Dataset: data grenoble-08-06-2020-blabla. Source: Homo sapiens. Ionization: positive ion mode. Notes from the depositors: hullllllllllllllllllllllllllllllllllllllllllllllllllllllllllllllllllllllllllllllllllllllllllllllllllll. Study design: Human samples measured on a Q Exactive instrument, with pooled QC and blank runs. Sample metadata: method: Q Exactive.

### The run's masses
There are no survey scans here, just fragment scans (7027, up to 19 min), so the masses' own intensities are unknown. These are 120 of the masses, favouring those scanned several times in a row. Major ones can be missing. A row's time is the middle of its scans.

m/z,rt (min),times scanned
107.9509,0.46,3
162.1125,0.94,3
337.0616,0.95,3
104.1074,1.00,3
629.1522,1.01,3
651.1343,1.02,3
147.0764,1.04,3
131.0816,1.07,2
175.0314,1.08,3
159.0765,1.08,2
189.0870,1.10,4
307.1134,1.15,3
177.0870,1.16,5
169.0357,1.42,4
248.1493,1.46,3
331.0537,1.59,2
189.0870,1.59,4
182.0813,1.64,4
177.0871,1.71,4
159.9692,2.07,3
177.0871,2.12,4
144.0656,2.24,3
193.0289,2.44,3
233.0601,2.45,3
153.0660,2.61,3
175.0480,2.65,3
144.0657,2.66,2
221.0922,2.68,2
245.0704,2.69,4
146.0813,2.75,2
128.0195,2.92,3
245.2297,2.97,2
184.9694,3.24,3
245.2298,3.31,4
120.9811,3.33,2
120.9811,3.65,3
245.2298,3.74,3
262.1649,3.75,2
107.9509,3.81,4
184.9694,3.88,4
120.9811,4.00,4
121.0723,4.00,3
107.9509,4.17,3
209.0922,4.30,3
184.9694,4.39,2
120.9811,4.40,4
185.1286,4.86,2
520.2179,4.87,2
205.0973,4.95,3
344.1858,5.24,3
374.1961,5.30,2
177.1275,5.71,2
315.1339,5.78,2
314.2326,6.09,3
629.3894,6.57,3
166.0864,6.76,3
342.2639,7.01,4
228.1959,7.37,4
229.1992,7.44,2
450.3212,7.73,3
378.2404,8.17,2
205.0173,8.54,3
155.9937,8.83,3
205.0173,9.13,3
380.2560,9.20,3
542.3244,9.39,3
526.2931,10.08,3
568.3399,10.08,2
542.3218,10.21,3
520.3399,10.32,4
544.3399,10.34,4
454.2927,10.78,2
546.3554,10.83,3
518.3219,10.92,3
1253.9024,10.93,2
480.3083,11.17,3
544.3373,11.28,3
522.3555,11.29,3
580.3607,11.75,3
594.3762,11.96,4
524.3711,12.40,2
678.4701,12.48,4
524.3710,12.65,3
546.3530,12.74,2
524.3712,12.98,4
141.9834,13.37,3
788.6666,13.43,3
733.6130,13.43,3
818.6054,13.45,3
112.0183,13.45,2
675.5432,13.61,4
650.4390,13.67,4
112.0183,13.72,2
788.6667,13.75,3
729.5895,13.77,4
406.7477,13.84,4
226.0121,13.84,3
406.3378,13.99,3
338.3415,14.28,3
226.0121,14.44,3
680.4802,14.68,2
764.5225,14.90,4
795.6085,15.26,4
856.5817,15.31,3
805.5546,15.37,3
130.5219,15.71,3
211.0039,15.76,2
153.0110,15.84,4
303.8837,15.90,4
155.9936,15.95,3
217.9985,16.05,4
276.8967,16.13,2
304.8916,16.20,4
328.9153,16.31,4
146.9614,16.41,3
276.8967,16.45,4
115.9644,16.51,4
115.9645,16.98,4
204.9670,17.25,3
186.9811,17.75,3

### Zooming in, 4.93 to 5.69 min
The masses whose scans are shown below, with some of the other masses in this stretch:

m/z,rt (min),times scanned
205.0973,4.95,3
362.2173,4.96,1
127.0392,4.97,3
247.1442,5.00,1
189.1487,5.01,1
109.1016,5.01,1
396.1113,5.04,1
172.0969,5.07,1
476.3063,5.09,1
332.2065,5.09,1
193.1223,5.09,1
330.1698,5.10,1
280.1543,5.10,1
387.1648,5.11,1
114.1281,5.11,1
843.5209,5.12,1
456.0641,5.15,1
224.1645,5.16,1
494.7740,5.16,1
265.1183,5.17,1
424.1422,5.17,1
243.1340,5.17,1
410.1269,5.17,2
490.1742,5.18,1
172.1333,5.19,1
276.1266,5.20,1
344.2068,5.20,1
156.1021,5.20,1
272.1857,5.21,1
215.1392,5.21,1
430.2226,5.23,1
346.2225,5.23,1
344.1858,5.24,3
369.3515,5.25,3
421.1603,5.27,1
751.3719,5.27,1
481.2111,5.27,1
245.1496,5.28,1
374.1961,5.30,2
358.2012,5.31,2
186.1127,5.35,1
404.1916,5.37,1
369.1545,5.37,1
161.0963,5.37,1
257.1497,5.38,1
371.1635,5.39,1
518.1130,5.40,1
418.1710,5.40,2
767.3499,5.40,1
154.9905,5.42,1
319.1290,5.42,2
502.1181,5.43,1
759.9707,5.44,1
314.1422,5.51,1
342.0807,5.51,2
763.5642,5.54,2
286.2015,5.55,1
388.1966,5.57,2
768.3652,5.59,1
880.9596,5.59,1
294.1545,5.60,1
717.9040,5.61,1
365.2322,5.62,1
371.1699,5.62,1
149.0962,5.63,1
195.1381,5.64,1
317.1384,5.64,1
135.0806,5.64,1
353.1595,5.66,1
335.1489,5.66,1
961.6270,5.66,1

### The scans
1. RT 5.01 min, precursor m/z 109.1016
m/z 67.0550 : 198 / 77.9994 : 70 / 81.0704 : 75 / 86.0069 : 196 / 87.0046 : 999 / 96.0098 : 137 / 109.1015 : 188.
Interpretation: Ion formula C8H13+; adduct and structure open. Possibly formed in the source. Much of the strong signal is not assigned to this ion.

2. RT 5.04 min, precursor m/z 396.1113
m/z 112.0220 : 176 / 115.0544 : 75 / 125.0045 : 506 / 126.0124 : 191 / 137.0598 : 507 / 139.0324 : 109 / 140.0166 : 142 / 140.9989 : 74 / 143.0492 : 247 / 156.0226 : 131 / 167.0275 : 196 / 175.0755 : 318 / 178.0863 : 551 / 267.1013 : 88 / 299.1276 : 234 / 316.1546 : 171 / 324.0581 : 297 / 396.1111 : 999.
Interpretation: Best ion formula, uncertain: C18H22NO7S+. (p = 0.57).
Annotated peaks:
  m/z 112.0220 C5H6NS+
  m/z 115.0544 C9H7+
  m/z 137.0598 C8H9O2+
  m/z 140.0166 C6H6NOS+
  m/z 143.0492 C10H7O+
  m/z 175.0755 C11H11O2+
  m/z 178.0863 C10H12NO2+
  m/z 316.1546 C18H22NO4+ (loss of SO3)
  m/z 396.1111 C18H22NO7S+ precursor

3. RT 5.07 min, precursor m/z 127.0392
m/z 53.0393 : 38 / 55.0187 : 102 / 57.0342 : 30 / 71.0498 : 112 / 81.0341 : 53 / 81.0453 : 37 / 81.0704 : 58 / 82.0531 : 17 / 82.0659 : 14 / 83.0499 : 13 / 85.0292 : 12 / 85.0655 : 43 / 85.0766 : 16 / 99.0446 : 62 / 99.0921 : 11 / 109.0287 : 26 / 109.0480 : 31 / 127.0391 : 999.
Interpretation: Ion formula C6H7O3+; adduct and structure open. (p = 1.00).
Annotated peaks:
  m/z 53.0393 C4H5+ (loss of C2H2O3)
  m/z 55.0187 C3H3O+ (loss of C3H4O2)
  m/z 57.0342 C3H5O+ (loss of C3H2O2)
  m/z 71.0498 C4H7O+ (loss of C2O2)
  m/z 81.0341 C5H5O+ (loss of CH2O2)
  m/z 83.0499 C5H7O+ (loss of CO2)
  m/z 85.0292 C4H5O2+ (loss of C2H2O)
  m/z 99.0446 C5H7O2+ (loss of CO)
  m/z 109.0287 C6H5O2+ (loss of H2O)
  m/z 127.0391 C6H7O3+ precursor

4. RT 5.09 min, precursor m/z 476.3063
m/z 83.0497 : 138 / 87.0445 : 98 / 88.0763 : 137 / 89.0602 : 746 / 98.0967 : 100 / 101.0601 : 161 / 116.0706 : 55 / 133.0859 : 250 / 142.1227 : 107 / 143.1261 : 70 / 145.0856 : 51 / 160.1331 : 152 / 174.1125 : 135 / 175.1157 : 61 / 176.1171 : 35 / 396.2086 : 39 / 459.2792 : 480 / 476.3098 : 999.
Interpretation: Best ion formula, uncertain: C20H46NO11+. (p = 0.76).
Annotated peaks:
  m/z 83.0497 C5H7O+
  m/z 87.0445 C4H7O2+
  m/z 89.0602 C4H9O2+
  m/z 101.0601 C5H9O2+
  m/z 133.0859 C6H13O3+
  m/z 145.0856 C7H13O3+
  m/z 160.1331 C8H18NO2+
  m/z 174.1125 C8H16NO3+
  m/z 476.3098 C20H46NO11+ precursor

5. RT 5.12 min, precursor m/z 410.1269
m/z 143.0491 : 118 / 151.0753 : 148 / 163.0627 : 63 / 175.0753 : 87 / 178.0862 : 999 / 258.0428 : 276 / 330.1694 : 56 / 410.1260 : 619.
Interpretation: Likely formula C19H23NO7S ([M+H]+, ion C19H24NO7S+). (p = 0.96). Likely class: Isoquinolines and derivatives.
Annotated peaks:
  m/z 143.0491 C10H7O+
  m/z 151.0753 C9H11O2+
  m/z 175.0753 C11H11O2+
  m/z 178.0862 C10H12NO2+
  m/z 410.1260 C19H24NO7S+ precursor

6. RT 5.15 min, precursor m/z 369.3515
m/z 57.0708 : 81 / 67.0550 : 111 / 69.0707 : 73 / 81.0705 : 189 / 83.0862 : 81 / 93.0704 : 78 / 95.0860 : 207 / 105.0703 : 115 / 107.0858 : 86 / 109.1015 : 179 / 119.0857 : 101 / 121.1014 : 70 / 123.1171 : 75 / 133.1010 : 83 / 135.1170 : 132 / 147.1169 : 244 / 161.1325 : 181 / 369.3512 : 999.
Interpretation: Ion formula C27H45+; adduct and structure open. (p = 1.00). Likely class: Steroids and steroid derivatives.
Annotated peaks:
  m/z 57.0708 C4H9+
  m/z 67.0550 C5H7+
  m/z 69.0707 C5H9+
  m/z 81.0705 C6H9+
  m/z 83.0862 C6H11+
  m/z 93.0704 C7H9+
  m/z 95.0860 C7H11+
  m/z 105.0703 C8H9+
  m/z 107.0858 C8H11+
  m/z 109.1015 C8H13+
  m/z 119.0857 C9H11+
  m/z 121.1014 C9H13+
  m/z 123.1171 C9H15+
  m/z 133.1010 C10H13+
  m/z 135.1170 C10H15+
  m/z 147.1169 C11H15+
  m/z 161.1325 C12H17+
  m/z 369.3512 C27H45+ precursor

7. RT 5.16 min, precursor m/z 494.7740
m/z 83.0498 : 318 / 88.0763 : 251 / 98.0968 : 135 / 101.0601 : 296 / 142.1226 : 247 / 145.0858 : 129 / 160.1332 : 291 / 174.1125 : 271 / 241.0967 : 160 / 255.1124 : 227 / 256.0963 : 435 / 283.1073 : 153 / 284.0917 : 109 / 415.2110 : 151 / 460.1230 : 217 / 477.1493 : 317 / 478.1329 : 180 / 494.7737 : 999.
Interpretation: Low-mass fragments fit 101.0601 C5H9O2+, 98.0968 C6H12N+, 88.0763 C4H10NO+, 83.0498 C5H7O+. Formula: undetermined. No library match.

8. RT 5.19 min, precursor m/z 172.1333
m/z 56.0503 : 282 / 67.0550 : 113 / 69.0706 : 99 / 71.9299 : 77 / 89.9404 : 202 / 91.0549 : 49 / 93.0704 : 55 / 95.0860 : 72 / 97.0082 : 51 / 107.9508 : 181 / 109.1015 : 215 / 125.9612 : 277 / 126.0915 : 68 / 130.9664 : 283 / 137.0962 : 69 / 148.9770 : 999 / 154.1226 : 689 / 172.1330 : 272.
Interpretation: Likely formula C9H17NO2 ([M+H]+, ion C9H18NO2+). Much of the strong signal is not assigned to this ion.

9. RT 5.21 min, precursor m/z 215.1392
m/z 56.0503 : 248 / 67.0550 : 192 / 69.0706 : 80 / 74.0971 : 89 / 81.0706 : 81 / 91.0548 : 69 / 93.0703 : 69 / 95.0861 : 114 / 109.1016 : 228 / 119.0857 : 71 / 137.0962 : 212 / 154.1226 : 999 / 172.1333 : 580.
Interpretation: Likely Dethiobiotin, CC1NC(=O)NC1CCCCCC(=O)O (C10H18N2O3, [M+H]+). (p = 0.76).
Structure candidates for C10H18N2O3 [M+H]+, most likely first:
  0.76 Dethiobiotin, CC1NC(=O)NC1CCCCCC(=O)O
  0.24 none of these
Annotated peaks:
  m/z 56.0503 C3H6N+ (loss of C7H13NO3)
  m/z 67.0550 C5H7+ (loss of C5H12N2O3)
  m/z 69.0706 C5H9+ (loss of C5H10N2O3)
  m/z 74.0971 C4H12N+ (loss of C6H7NO3)
  m/z 81.0706 C6H9+ (loss of C4H10N2O3)
  m/z 91.0548 C7H7+
  m/z 93.0703 C7H9+ (loss of C3H10N2O3)
  m/z 95.0861 C7H11+ (loss of C3H8N2O3)
  m/z 109.1016 C8H13+ (loss of C2H6N2O3)
  m/z 119.0857 C9H11+
  m/z 137.0962 C9H13O+ (loss of CH6N2O2)
  m/z 154.1226 C9H16NO+ (loss of CH3NO2)
  m/z 172.1333 C9H18NO2+ (loss of HNCO)

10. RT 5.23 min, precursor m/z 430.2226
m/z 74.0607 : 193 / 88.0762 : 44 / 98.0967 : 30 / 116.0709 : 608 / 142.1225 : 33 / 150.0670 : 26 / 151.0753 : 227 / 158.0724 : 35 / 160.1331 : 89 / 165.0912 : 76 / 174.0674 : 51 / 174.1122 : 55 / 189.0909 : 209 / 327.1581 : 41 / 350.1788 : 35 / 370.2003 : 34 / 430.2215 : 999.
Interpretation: Low-mass fragments fit 116.0709 C5H10NO2+, 88.0762 C4H10NO+, 74.0607 C3H8NO+. Formula: undetermined. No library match.

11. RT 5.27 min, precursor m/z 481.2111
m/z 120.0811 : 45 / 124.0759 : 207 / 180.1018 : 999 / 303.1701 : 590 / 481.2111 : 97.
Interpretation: Low-mass fragments fit 124.0759 C7H10NO+. Formula: undetermined. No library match.

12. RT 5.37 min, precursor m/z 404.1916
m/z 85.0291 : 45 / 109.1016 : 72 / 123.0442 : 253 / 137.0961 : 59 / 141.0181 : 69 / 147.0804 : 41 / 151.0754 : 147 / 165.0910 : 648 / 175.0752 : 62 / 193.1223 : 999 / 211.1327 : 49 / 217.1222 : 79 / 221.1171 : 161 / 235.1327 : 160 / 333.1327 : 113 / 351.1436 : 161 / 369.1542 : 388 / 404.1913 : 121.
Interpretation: Likely formula C18H26O9 ([M+NH4]+, ion C18H30NO9+). (p = 0.94).
Annotated peaks:
  m/z 85.0291 C4H5O2+
  m/z 109.1016 C8H13+
  m/z 123.0442 C7H7O2+
  m/z 137.0961 C9H13O+
  m/z 141.0181 C6H5O4+
  m/z 147.0804 C10H11O+
  m/z 151.0754 C9H11O2+
  m/z 165.0910 C10H13O2+
  m/z 175.0752 C11H11O2+
  m/z 193.1223 C12H17O2+
  m/z 211.1327 C12H19O3+ (loss of C6H11NO6)
  m/z 217.1222 C14H17O2+
  m/z 221.1171 C13H17O3+ (loss of C5H13NO6)
  m/z 404.1913 C18H30NO9+ precursor

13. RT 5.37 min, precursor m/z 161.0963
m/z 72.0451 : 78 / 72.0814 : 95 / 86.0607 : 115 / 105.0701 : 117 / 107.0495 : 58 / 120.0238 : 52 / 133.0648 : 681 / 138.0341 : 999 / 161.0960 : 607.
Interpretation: Ion formula C11H13O+; adduct and structure open.

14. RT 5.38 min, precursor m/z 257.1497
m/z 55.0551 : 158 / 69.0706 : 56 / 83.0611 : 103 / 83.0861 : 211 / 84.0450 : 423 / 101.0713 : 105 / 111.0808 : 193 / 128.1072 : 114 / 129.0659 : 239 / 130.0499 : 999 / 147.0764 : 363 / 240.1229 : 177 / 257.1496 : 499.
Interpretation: Likely formula C12H20N2O4 ([M+H]+, ion C12H21N2O4+). (p = 0.74). Likely class: Carboxylic acids and derivatives.
Structure candidates for C12H20N2O4 [M+H]+, most likely first:
  0.17 N(2)-[(2E)-3-methylhex-2-enoyl]-glutamine, CCCC(C)=CC(=O)NC(CCC(N)=O)C(=O)O
  0.06 5-amino-2-(hept-2-enoylamino)-5-oxopentanoic acid, CCCCC=CC(=O)NC(CCC(N)=O)C(=O)O (in silico)
  0.77 none of these
Annotated peaks:
  m/z 55.0551 C4H7+
  m/z 69.0706 C5H9+ (loss of C7H12N2O4)
  m/z 83.0611 C4H7N2+ (loss of C8H14O4)
  m/z 83.0861 C6H11+ (loss of C6H10N2O4)
  m/z 84.0450 C4H6NO+ (loss of C8H15NO3)
  m/z 101.0713 C4H9N2O+ (loss of C8H12O3)
  m/z 111.0808 C7H11O+ (loss of C5H10N2O3)
  m/z 128.1072 C7H14NO+ (loss of C5H7NO3)
  m/z 129.0659 C5H9N2O2+ (loss of C7H12O2)
  m/z 130.0499 C5H8NO3+ (loss of C7H13NO)
  m/z 147.0764 C5H11N2O3+ (loss of C7H10O)
  m/z 257.1496 C12H21N2O4+ precursor

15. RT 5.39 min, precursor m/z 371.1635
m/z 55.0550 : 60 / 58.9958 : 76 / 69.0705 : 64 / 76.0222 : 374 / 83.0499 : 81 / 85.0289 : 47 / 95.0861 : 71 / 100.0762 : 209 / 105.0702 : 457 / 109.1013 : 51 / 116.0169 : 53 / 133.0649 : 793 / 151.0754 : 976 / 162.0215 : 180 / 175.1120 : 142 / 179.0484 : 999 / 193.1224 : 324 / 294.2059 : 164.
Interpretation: Low-mass fragments fit 133.0649 C9H9O+, 109.1013 C8H13+, 105.0702 C8H9+, 100.0762 C5H10NO+, 95.0861 C7H11+, 83.0499 C5H7O+, 69.0705 C5H9+. Formula: undetermined. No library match.

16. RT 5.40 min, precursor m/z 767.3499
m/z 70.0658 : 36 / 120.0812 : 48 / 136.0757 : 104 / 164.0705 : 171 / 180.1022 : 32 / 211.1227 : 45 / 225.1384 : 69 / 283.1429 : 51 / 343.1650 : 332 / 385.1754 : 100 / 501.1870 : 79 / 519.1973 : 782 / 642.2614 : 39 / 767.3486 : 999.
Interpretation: Low-mass fragments fit 136.0757 C8H10NO+, 120.0812 C8H10N+. Formula: undetermined. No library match.

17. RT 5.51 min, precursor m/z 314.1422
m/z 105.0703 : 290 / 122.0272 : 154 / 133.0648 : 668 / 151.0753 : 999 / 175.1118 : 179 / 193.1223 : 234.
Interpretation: Likely formula C15H23NO4S ([M+H]+, ion C15H24NO4S+). (p = 0.94). Likely class: Carboxylic acids and derivatives.
Annotated peaks:
  m/z 105.0703 C8H9+
  m/z 122.0272 C3H8NO2S+ (loss of C12H16O2)
  m/z 133.0648 C9H9O+ (loss of C6H15NO3S)
  m/z 151.0753 C9H11O2+ (loss of C6H13NO2S)
  m/z 175.1118 C12H15O+ (loss of C3H9NO3S)
  m/z 193.1223 C12H17O2+ (loss of C3H7NO2S)

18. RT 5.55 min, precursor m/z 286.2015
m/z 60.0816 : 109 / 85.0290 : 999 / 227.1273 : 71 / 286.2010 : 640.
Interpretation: Ion formula C15H28NO4+; adduct and structure open. (p = 1.00). Likely class: Fatty Acyls.
Annotated peaks:
  m/z 60.0816 C3H10N+
  m/z 85.0290 C4H5O2+
  m/z 286.2010 C15H28NO4+ precursor

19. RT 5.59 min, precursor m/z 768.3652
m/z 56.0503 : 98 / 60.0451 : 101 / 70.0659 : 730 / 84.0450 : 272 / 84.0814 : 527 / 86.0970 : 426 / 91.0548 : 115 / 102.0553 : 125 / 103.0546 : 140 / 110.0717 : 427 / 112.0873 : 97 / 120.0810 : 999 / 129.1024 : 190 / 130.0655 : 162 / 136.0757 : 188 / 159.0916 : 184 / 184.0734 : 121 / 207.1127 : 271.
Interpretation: Low-mass fragments fit 130.0655 C9H8N+, 129.1024 C6H13N2O+, 120.0810 C8H10N+, 112.0873 C5H10N3+, 110.0717 C5H8N3+, 103.0546 C8H7+, 102.0553 C4H8NO2+, 91.0548 C7H7+, 86.0970 C5H12N+, 84.0814 C5H10N+, 84.0450 C4H6NO+, 70.0659 C4H8N+, 60.0451 C2H6NO+. Commonly read as 130.0655 (indole methylene), 120.0810 (phenylalanine immonium), 110.0717 (histidine immonium), though other structures fit. Formula: undetermined. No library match.

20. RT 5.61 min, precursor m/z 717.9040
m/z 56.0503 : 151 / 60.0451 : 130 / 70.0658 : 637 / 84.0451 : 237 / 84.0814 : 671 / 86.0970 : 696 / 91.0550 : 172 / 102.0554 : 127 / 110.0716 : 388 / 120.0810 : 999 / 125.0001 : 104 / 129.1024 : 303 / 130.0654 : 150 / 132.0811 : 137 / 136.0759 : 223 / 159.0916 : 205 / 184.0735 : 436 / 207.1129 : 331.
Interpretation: Low-mass fragments fit 136.0759 C8H10NO+, 132.0811 C9H10N+, 130.0654 C9H8N+, 129.1024 C6H13N2O+, 120.0810 C8H10N+, 110.0716 C5H8N3+, 102.0554 C4H8NO2+, 91.0550 C7H7+, 86.0970 C5H12N+, 84.0814 C5H10N+, 84.0451 C4H6NO+, 70.0658 C4H8N+, 60.0451 C2H6NO+. Commonly read as 136.0759 (tyrosine immonium), 130.0654 (indole methylene), 120.0810 (phenylalanine immonium), though other structures fit. Formula: undetermined. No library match.

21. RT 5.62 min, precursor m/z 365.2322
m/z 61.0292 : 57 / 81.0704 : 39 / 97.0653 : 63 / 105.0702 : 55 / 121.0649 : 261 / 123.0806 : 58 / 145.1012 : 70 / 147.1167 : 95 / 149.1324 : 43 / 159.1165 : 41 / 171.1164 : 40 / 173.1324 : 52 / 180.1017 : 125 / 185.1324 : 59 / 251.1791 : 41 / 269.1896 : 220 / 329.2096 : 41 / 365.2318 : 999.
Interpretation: Likely formula C21H32O5 ([M+H]+, ion C21H33O5+). (p = 0.97). Likely class: Steroids and steroid derivatives.
Structure candidates for C21H32O5 [M+H]+, most likely first:
  0.46 20alpha-Dihydrocortisol, CC12CCC(=O)C=C1CCC1C2C(O)CC2(C)C1CCC2(O)C(O)CO
  0.08 CC12C(=CC(=O)CC1O)CCC1C2CCC2(C)C1CCC2(O)C(O)CO
  0.46 none of these
Annotated peaks:
  m/z 61.0292 C2H5O2+
  m/z 81.0704 C6H9+
  m/z 97.0653 C6H9O+
  m/z 105.0702 C8H9+
  m/z 121.0649 C8H9O+
  m/z 123.0806 C8H11O+
  m/z 145.1012 C11H13+
  m/z 147.1167 C11H15+
  m/z 149.1324 C11H17+
  m/z 159.1165 C12H15+
  m/z 173.1324 C13H17+ (loss of C8H16O5)
  m/z 185.1324 C14H17+ (loss of C7H16O5)
  m/z 365.2318 C21H33O5+ precursor

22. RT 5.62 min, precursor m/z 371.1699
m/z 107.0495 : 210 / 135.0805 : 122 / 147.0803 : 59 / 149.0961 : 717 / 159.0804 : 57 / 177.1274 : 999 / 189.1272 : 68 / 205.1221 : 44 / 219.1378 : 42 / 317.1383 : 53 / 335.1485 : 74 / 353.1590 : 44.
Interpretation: Likely formula C18H26O8 ([M+H]+, ion C18H27O8+). (p = 0.96).
Annotated peaks:
  m/z 107.0495 C7H7O+
  m/z 135.0805 C9H11O+
  m/z 147.0803 C10H11O+
  m/z 149.0961 C10H13O+
  m/z 159.0804 C11H11O+
  m/z 177.1274 C12H17O+ (loss of C6H10O7)
  m/z 189.1272 C13H17O+ (loss of C5H10O7)
  m/z 205.1221 C13H17O2+ (loss of C5H10O6)
  m/z 219.1378 C14H19O2+ (loss of C4H8O6)

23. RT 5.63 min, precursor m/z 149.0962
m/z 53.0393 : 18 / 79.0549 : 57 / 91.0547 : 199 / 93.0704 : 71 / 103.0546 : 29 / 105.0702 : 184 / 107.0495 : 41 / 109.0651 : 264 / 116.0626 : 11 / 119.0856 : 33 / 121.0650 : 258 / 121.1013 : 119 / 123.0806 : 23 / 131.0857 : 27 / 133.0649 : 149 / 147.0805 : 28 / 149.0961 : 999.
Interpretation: Ion formula C10H13O+; adduct and structure open. (p = 1.00).
Annotated peaks:
  m/z 53.0393 C4H5+ (loss of C6H8O)
  m/z 79.0549 C6H7+ (loss of C4H6O)
  m/z 91.0547 C7H7+ (loss of C3H6O)
  m/z 93.0704 C7H9+ (loss of C3H4O)
  m/z 103.0546 C8H7+ (loss of C2H6O)
  m/z 105.0702 C8H9+ (loss of C2H4O)
  m/z 107.0495 C7H7O+ (loss of C3H6)
  m/z 109.0651 C7H9O+ (loss of C3H4)
  m/z 119.0856 C9H11+ (loss of CH2O)
  m/z 121.0650 C8H9O+ (loss of C2H4)
  m/z 121.1013 C9H13+ (loss of CO)
  m/z 123.0806 C8H11O+ (loss of C2H2)
  m/z 131.0857 C10H11+ (loss of H2O)
  m/z 133.0649 C9H9O+ (loss of CH4)
  m/z 149.0961 C10H13O+ precursor

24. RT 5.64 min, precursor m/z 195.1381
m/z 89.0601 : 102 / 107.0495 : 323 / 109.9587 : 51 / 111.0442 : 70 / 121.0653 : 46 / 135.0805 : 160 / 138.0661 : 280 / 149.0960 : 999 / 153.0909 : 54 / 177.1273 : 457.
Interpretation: Likely formula C12H18O2 ([M+H]+, ion C12H19O2+). (p = 0.97).
Annotated peaks:
  m/z 107.0495 C7H7O+ (loss of C5H12O)
  m/z 111.0442 C6H7O2+ (loss of C6H12)
  m/z 121.0653 C8H9O+ (loss of C4H10O)
  m/z 135.0805 C9H11O+ (loss of C3H8O)
  m/z 149.0960 C10H13O+ (loss of C2H6O)
  m/z 153.0909 C9H13O2+ (loss of C3H6)
  m/z 177.1273 C12H17O+ (loss of H2O)

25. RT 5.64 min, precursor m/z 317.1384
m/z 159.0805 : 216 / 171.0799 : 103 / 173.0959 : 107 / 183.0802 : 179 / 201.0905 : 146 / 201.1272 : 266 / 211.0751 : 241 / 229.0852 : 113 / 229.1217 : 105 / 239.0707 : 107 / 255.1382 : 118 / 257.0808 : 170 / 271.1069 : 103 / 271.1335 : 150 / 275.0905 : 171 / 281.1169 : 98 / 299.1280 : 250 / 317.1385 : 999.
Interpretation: Ion formula C18H21O5+; adduct and structure open. (p = 0.99).
Annotated peaks:
  m/z 159.0805 C11H11O+ (loss of C7H10O4)
  m/z 173.0959 C12H13O+ (loss of C6H8O4)
  m/z 183.0802 C13H11O+ (loss of C5H10O4)
  m/z 201.1272 C14H17O+ (loss of C4H4O4)
  m/z 239.0707 C15H11O3+
  m/z 255.1382 C17H19O2+ (loss of CH2O3)
  m/z 271.1335 C17H19O3+ (loss of CH2O2)
  m/z 299.1280 C18H19O4+ (loss of H2O)
  m/z 317.1385 C18H21O5+ precursor

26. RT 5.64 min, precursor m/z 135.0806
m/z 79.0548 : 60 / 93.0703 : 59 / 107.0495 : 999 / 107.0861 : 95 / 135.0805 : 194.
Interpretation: Ion formula C9H11O+; adduct and structure open. (p = 1.00).
Annotated peaks:
  m/z 79.0548 C6H7+ (loss of C3H4O)
  m/z 93.0703 C7H9+ (loss of C2H2O)
  m/z 107.0495 C7H7O+ (loss of C2H4)
  m/z 107.0861 C8H11+ (loss of CO)
  m/z 135.0805 C9H11O+ precursor

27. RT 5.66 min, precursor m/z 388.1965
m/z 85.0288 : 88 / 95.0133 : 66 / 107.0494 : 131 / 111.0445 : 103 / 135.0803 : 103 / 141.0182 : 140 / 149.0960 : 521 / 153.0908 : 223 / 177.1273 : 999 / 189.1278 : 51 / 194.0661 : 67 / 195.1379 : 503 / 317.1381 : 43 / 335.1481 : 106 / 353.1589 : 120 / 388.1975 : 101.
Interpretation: Comes out with scan 22, and the two masses fit one molecule, C18H26O8, as [M+H]+ there and [M+NH4]+ here. So this ion is probably C18H30NO8+.
Annotated peaks:
  m/z 85.0288 C4H5O2+
  m/z 95.0133 C5H3O2+
  m/z 107.0494 C7H7O+
  m/z 111.0445 C6H7O2+
  m/z 135.0803 C9H11O+
  m/z 141.0182 C6H5O4+
  m/z 149.0960 C10H13O+
  m/z 153.0908 C9H13O2+
  m/z 177.1273 C12H17O+
  m/z 189.1278 C13H17O+ (loss of C5H13NO7)
  m/z 194.0661 C6H12NO6+ (loss of C12H18O2)
  m/z 195.1379 C12H19O2+ (loss of C6H11NO6)
  m/z 388.1975 C18H30NO8+ precursor

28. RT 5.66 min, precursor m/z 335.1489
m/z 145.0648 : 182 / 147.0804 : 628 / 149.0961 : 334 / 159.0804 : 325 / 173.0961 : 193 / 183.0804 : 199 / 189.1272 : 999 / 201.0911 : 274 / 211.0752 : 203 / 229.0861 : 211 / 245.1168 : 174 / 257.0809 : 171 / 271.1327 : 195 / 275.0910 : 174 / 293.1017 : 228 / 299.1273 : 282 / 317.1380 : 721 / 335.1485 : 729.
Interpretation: Ion formula C18H23O6+; adduct and structure open. (p = 0.93).
Annotated peaks:
  m/z 145.0648 C10H9O+ (loss of C8H14O5)
  m/z 147.0804 C10H11O+ (loss of C8H12O5)
  m/z 149.0961 C10H13O+ (loss of C8H10O5)
  m/z 159.0804 C11H11O+ (loss of C7H12O5)
  m/z 173.0961 C12H13O+ (loss of C6H10O5)
  m/z 183.0804 C13H11O+ (loss of C5H12O5)
  m/z 189.1272 C13H17O+ (loss of C5H6O5)
  m/z 201.0911 C13H13O2+ (loss of C5H10O4)
  m/z 229.0861 C14H13O3+ (loss of C4H10O3)
  m/z 257.0809 C15H13O4+
  m/z 335.1485 C18H23O6+ precursor

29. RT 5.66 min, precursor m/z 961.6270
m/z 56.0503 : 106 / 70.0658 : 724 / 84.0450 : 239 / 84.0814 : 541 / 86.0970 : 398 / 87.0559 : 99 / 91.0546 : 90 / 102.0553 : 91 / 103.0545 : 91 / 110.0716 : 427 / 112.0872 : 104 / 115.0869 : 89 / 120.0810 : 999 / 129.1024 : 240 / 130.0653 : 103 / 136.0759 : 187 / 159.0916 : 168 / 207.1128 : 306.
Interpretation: Low-mass fragments fit 136.0759 C8H10NO+, 130.0653 C9H8N+, 129.1024 C6H13N2O+, 120.0810 C8H10N+, 115.0869 C5H11N2O+, 112.0872 C5H10N3+, 110.0716 C5H8N3+, 103.0545 C8H7+, 102.0553 C4H8NO2+, 91.0546 C7H7+, 87.0559 C3H7N2O+, 86.0970 C5H12N+, 84.0814 C5H10N+, 84.0450 C4H6NO+, 70.0658 C4H8N+. Commonly read as 136.0759 (tyrosine immonium), 120.0810 (phenylalanine immonium), 110.0716 (histidine immonium), though other structures fit. Formula: undetermined. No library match.

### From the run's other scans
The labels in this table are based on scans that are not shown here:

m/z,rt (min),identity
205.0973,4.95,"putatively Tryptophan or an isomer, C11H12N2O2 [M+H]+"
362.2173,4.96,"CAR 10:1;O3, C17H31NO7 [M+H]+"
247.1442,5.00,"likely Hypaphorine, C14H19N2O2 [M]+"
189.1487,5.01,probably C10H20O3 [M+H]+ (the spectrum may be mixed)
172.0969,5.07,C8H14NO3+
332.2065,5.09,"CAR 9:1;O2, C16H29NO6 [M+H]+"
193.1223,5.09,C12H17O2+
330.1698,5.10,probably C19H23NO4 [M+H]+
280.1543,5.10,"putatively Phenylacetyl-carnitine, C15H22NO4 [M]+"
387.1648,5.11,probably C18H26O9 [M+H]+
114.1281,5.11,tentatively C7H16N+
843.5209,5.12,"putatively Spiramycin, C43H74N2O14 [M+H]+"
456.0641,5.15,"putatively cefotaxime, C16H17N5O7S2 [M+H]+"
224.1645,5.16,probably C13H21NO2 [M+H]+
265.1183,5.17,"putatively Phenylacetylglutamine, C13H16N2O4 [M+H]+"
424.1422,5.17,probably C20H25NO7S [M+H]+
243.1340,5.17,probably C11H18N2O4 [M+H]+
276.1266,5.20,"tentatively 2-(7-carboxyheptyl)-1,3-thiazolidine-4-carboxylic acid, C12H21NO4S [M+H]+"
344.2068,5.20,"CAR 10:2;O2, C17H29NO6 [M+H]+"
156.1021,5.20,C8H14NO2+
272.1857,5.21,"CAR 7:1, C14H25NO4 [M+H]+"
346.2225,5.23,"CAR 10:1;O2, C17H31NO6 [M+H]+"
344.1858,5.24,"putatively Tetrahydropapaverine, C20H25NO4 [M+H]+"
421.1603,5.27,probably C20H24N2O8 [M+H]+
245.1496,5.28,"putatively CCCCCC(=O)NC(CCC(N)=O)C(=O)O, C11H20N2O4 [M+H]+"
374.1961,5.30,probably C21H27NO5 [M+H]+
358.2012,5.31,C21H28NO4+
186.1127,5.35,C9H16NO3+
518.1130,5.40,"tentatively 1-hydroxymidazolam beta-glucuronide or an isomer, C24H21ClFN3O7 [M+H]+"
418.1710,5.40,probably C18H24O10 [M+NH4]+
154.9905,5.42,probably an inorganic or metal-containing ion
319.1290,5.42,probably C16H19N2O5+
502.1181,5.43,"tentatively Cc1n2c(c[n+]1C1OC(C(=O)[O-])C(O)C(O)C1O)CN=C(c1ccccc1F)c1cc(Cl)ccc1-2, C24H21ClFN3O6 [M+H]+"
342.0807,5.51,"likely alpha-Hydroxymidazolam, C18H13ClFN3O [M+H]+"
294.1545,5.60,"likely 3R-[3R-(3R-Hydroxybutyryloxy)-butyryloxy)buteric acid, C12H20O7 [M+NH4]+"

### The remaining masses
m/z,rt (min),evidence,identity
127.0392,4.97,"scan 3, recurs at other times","C6H7O3+ (perhaps background, or a peak's tail)"
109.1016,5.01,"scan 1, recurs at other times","probably C8H13+ (the spectrum may be mixed) (perhaps background, or a peak's tail)"
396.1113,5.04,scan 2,tentatively C18H22NO7S+
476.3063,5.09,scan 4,"tentatively C20H46NO11+, in a PEG-type series, so probably a contaminant"
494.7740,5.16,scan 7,unassigned
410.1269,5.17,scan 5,probably C19H23NO7S [M+H]+
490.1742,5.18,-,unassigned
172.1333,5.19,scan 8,probably C9H17NO2 [M+H]+ (the spectrum may be mixed)
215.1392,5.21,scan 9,"likely Dethiobiotin, C10H18N2O3 [M+H]+"
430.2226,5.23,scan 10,unassigned
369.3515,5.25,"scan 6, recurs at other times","C27H45+ (perhaps background, or a peak's tail)"
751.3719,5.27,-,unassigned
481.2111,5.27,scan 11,unassigned
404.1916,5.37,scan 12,probably C18H26O9 [M+NH4]+
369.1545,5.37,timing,probably [M+H-H2O]+ of the molecule that gives 404.1916 (C18H26O9)
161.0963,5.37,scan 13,probably C11H13O+
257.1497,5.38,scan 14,probably C12H20N2O4 [M+H]+
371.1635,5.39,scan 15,unassigned
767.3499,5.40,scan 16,unassigned
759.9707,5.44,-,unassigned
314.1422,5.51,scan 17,probably C15H23NO4S [M+H]+
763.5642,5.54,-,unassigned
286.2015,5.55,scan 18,C15H28NO4+
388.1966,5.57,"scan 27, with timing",probably [M+NH4]+ of the molecule that gives 371.1699 (C18H26O8)
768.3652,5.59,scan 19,unassigned
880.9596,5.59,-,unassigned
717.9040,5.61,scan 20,unassigned
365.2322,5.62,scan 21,probably C21H32O5 [M+H]+
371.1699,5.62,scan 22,probably C18H26O8 [M+H]+
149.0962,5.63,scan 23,C10H13O+
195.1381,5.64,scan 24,probably C12H18O2 [M+H]+
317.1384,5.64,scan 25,C18H21O5+
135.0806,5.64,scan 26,C9H11O+
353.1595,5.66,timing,probably [M+H-H2O]+ of the molecule that gives 371.1699 (C18H26O8)
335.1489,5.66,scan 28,C18H23O6+
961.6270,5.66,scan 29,unassigned

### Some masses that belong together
- At 5.37 min, 2 masses probably come from one molecule, C18H26O9: 404.1916 [M+NH4]+ and 369.1545 [M+H-H2O]+.
- At 5.62 min, 3 masses probably come from one molecule, C18H26O8: 371.1699 [M+H]+, 388.1966 [M+NH4]+ and 353.1595 [M+H-H2O]+.